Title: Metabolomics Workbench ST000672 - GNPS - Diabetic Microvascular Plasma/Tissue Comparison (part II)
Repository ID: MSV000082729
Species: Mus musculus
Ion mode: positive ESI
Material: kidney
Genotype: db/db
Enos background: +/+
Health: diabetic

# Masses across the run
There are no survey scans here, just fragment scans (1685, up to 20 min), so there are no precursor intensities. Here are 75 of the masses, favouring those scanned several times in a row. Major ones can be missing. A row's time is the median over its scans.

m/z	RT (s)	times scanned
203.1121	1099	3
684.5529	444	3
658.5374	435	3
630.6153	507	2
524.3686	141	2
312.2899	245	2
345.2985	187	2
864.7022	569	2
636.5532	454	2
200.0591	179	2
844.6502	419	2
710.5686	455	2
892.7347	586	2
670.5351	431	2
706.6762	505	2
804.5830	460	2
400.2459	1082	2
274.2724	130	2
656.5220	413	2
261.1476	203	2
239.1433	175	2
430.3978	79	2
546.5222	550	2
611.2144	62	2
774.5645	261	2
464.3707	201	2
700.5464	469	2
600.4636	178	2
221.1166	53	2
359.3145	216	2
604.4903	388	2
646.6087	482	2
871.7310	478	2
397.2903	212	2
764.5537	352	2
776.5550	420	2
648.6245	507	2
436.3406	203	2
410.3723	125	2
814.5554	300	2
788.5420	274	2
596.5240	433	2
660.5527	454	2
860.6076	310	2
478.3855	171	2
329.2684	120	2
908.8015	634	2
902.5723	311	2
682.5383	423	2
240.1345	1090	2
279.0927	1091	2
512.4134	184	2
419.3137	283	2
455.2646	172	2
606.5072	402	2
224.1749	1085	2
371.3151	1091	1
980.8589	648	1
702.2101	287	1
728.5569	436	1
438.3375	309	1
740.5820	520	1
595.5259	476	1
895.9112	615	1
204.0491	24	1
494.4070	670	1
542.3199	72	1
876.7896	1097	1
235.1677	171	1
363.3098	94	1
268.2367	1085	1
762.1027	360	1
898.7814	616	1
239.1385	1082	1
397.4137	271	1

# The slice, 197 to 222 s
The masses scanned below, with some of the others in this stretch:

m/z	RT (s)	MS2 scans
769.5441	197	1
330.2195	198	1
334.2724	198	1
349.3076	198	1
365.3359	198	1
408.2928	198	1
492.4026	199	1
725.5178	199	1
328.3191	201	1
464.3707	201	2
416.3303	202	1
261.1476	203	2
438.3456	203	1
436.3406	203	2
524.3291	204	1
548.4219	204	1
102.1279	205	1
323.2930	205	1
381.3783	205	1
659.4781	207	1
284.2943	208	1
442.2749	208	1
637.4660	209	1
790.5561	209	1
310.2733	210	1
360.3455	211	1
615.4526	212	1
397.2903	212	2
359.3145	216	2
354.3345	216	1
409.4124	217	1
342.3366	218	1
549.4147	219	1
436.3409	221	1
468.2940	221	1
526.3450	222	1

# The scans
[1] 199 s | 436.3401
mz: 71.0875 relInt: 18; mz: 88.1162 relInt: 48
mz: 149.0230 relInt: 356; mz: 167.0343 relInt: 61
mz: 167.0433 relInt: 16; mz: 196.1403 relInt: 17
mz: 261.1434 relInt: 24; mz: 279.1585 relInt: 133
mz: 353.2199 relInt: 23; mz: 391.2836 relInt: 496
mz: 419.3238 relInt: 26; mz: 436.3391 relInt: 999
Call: C26H46NO4+; most likely C26H42O4 as [M+NH4]+. No structure assigned. Likely class: Benzene and substituted derivatives.
Peaks: 436.3391 = precursor; 391.2836 = C24H39O4+; 279.1585 = C16H23O4+; 167.0343 = C8H7O4+; 149.0230 = C8H5O3+

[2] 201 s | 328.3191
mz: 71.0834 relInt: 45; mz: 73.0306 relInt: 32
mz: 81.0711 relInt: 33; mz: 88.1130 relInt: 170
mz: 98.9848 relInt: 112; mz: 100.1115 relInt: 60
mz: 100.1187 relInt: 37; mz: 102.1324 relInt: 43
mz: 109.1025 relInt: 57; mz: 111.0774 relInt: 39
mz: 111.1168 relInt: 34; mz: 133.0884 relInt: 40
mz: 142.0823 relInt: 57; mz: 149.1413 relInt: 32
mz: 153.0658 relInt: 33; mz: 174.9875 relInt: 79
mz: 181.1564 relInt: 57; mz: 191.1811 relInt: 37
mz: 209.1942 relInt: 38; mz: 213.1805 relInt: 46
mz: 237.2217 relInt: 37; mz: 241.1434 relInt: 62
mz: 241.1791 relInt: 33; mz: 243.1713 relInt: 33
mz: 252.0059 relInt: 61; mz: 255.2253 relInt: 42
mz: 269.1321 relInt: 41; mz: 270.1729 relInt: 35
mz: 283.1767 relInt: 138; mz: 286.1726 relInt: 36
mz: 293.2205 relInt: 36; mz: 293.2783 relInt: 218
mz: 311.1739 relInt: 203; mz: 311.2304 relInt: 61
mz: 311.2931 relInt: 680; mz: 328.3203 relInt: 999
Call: Composition C20H42NO2+; not identified further.
Peaks: 328.3203 = precursor; 311.2931 = C20H39O2+; 111.1168 = C8H15+; 100.1115 = C6H14N+; 88.1130 = C5H14N+

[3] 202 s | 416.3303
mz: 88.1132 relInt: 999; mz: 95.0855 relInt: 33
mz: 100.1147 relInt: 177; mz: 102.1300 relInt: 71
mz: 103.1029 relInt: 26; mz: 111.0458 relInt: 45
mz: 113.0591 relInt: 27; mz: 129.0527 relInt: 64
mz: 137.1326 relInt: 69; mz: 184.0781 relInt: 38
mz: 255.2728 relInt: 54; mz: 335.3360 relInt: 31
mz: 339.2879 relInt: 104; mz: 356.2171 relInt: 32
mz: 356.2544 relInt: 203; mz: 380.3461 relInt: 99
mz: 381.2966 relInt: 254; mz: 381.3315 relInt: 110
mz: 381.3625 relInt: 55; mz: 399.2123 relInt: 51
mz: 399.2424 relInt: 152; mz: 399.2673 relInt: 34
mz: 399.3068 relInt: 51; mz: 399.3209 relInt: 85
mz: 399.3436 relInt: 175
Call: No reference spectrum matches. Formula: undetermined. Precursor loses H2O + NH3 to 381.2966. Small ions: 137.1326 C10H17+.

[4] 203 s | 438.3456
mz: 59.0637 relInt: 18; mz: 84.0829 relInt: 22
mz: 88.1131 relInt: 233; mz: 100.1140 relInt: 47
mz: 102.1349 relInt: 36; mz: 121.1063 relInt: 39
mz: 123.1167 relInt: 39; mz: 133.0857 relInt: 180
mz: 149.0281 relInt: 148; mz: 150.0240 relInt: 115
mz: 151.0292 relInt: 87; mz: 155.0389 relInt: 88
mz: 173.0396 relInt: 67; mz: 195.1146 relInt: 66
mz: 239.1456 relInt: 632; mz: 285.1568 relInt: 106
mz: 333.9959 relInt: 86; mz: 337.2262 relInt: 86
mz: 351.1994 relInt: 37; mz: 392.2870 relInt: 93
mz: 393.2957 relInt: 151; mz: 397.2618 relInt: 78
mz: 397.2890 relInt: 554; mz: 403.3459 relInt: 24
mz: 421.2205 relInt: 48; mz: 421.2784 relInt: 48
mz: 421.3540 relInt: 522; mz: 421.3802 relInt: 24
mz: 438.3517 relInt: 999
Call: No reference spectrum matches. Formula: undetermined. Small ions: 123.1167 C9H15+, 88.1131 C5H14N+.

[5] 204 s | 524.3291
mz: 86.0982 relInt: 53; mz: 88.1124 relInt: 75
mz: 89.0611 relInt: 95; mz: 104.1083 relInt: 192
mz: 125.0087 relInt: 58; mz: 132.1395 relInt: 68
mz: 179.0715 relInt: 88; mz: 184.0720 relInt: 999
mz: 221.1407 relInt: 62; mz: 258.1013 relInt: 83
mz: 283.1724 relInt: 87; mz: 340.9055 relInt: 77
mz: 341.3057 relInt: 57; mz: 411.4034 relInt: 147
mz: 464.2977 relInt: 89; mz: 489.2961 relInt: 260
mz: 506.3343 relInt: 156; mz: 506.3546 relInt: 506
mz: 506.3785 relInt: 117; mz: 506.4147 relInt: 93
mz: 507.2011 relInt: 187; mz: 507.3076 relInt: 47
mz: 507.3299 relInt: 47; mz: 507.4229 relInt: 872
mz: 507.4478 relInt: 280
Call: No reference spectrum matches. Formula: undetermined. Precursor loses H2O + NH3 to 489.2961. Small ions: 88.1124 C5H14N+.

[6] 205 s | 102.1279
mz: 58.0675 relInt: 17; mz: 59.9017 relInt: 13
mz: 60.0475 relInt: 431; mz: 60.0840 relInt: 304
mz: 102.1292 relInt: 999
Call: Tentative composition C6H16N+.

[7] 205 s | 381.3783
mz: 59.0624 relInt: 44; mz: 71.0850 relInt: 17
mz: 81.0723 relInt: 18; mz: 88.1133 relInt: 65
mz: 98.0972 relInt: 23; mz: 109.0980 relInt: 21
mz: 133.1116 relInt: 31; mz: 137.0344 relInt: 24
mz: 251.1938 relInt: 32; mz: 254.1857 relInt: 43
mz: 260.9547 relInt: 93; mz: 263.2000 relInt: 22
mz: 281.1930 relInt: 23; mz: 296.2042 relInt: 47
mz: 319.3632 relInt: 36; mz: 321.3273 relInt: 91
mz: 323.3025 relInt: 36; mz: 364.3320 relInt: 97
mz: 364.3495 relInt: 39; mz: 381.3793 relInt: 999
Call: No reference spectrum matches. Formula: undetermined. Small ions: 98.0972 C6H12N+, 71.0850 C5H11+.

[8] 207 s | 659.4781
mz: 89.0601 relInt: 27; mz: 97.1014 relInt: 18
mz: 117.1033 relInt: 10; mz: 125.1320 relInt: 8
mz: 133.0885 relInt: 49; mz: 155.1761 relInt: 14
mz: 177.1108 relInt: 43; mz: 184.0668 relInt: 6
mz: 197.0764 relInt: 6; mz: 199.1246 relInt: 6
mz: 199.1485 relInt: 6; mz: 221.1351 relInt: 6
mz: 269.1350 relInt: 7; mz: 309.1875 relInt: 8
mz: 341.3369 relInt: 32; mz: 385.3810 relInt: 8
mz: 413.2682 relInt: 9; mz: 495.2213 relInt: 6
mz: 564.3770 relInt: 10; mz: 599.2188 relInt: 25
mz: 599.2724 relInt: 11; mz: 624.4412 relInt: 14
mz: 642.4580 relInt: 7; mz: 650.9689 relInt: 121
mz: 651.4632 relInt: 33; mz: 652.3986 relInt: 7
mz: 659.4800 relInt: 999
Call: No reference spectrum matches. Formula: undetermined. Precursor loses H2O + NH3 to 624.4412. Small ions: 125.1320 C9H17+, 97.1014 C7H13+, 89.0601 C4H9O2+. Possible markers: 89.0601 (polyethylene glycol unit).

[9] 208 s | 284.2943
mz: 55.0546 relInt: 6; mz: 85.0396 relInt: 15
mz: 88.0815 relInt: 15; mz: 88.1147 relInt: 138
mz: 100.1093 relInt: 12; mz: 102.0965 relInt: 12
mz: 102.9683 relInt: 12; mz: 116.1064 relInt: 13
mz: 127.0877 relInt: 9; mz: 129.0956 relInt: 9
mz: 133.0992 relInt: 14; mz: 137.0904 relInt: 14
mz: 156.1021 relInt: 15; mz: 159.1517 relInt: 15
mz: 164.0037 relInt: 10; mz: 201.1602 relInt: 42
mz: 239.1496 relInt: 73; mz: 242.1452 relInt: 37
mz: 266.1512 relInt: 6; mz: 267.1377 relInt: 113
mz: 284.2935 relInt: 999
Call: Tentative composition C18H38NO+. A better scan would help confirm this.

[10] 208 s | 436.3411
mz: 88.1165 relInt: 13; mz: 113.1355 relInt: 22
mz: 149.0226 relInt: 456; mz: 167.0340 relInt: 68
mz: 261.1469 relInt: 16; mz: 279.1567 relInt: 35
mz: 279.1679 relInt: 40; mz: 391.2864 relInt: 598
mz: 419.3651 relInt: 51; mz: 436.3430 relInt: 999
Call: C26H46NO4+; most likely C26H42O4 as [M+NH4]+. No structure assigned. Likely class: Benzene and substituted derivatives.
Peaks: 436.3430 = precursor; 391.2864 = C24H39O4+; 167.0340 = C8H7O4+; 149.0226 = C8H5O3+

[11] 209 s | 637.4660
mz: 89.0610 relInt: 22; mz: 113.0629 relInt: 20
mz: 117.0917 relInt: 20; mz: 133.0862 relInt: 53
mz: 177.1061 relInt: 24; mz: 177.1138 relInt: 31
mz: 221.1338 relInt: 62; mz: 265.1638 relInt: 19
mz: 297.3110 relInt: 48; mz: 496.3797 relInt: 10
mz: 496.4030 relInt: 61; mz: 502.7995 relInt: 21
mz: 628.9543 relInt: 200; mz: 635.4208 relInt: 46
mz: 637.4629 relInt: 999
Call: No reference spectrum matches. Formula: undetermined. Small ions: 133.0862 C6H13O3+, 117.0917 C6H13O2+. Possible markers: 133.0862 (polyethylene glycol unit).

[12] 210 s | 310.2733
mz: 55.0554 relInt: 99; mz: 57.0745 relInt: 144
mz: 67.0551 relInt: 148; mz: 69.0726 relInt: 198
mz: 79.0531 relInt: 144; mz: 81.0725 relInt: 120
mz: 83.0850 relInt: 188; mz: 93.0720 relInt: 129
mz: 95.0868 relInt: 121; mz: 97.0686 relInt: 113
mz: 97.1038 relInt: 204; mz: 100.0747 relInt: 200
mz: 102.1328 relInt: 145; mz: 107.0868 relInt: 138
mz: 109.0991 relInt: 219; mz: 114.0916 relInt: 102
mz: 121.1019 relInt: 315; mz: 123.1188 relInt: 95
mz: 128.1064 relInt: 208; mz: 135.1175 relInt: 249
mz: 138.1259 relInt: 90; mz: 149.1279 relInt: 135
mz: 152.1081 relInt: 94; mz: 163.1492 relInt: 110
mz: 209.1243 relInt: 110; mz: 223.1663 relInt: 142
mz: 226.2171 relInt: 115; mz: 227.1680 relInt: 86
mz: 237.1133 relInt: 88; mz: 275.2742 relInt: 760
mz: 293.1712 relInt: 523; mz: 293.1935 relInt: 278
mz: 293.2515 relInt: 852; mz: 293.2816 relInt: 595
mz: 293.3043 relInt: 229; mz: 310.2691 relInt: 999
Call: Composition C19H36NO2+; not identified further.

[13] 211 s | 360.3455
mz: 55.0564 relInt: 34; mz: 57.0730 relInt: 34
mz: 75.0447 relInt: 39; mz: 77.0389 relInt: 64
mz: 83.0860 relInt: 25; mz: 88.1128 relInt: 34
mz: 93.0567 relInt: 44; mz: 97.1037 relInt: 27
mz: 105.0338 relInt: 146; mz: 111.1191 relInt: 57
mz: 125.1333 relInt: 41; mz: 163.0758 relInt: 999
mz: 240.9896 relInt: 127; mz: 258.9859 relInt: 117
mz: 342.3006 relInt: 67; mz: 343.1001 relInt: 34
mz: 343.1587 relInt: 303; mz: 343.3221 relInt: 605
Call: Composition C21H46NO3+; not identified further.

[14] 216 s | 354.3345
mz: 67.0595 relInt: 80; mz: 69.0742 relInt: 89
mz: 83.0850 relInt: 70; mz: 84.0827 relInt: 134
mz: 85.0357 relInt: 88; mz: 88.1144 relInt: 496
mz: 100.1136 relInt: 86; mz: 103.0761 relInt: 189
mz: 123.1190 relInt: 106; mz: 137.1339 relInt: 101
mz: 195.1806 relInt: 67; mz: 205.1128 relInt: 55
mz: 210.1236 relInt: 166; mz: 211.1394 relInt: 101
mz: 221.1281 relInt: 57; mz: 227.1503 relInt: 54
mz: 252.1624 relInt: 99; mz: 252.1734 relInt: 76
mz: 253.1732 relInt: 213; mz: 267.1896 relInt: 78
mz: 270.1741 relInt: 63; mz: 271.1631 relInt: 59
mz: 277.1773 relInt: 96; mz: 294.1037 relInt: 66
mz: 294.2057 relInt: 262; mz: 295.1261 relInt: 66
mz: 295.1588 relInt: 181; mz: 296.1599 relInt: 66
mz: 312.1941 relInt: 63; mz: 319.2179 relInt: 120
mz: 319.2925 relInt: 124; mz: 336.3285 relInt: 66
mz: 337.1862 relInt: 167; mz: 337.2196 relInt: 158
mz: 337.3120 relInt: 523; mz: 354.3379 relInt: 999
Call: Tentative composition C22H44NO2+.

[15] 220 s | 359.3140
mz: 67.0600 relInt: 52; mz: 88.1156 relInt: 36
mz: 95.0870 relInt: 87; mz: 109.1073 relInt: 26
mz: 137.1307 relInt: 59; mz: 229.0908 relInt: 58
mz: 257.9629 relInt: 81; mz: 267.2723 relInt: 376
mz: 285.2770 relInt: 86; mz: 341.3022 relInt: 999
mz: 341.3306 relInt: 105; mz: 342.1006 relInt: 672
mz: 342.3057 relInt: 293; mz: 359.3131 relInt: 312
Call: Composition C21H43O4+; not identified further. A better scan would help confirm this.

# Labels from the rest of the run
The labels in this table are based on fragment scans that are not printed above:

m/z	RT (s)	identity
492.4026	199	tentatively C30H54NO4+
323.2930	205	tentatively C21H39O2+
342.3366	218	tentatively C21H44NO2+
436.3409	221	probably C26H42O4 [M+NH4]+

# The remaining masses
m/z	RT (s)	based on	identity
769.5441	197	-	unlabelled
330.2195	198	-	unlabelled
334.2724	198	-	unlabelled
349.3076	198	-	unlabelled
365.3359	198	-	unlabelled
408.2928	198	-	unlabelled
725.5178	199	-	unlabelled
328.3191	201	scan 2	C20H42NO2+
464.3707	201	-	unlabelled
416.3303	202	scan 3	unlabelled
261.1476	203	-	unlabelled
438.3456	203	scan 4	unlabelled
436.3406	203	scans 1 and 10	probably C26H42O4 [M+NH4]+
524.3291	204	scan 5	unlabelled
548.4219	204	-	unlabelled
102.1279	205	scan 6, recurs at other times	tentatively C6H16N+ (perhaps background, or a peak's tail)
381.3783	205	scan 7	unlabelled
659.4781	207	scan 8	unlabelled
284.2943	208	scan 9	tentatively C18H38NO+
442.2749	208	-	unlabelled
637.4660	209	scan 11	unlabelled
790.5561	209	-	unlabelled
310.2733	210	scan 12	probably C19H36NO2+
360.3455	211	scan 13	probably C21H46NO3+
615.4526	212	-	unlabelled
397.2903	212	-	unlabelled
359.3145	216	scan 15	probably C21H43O4+
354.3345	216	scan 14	tentatively C22H44NO2+
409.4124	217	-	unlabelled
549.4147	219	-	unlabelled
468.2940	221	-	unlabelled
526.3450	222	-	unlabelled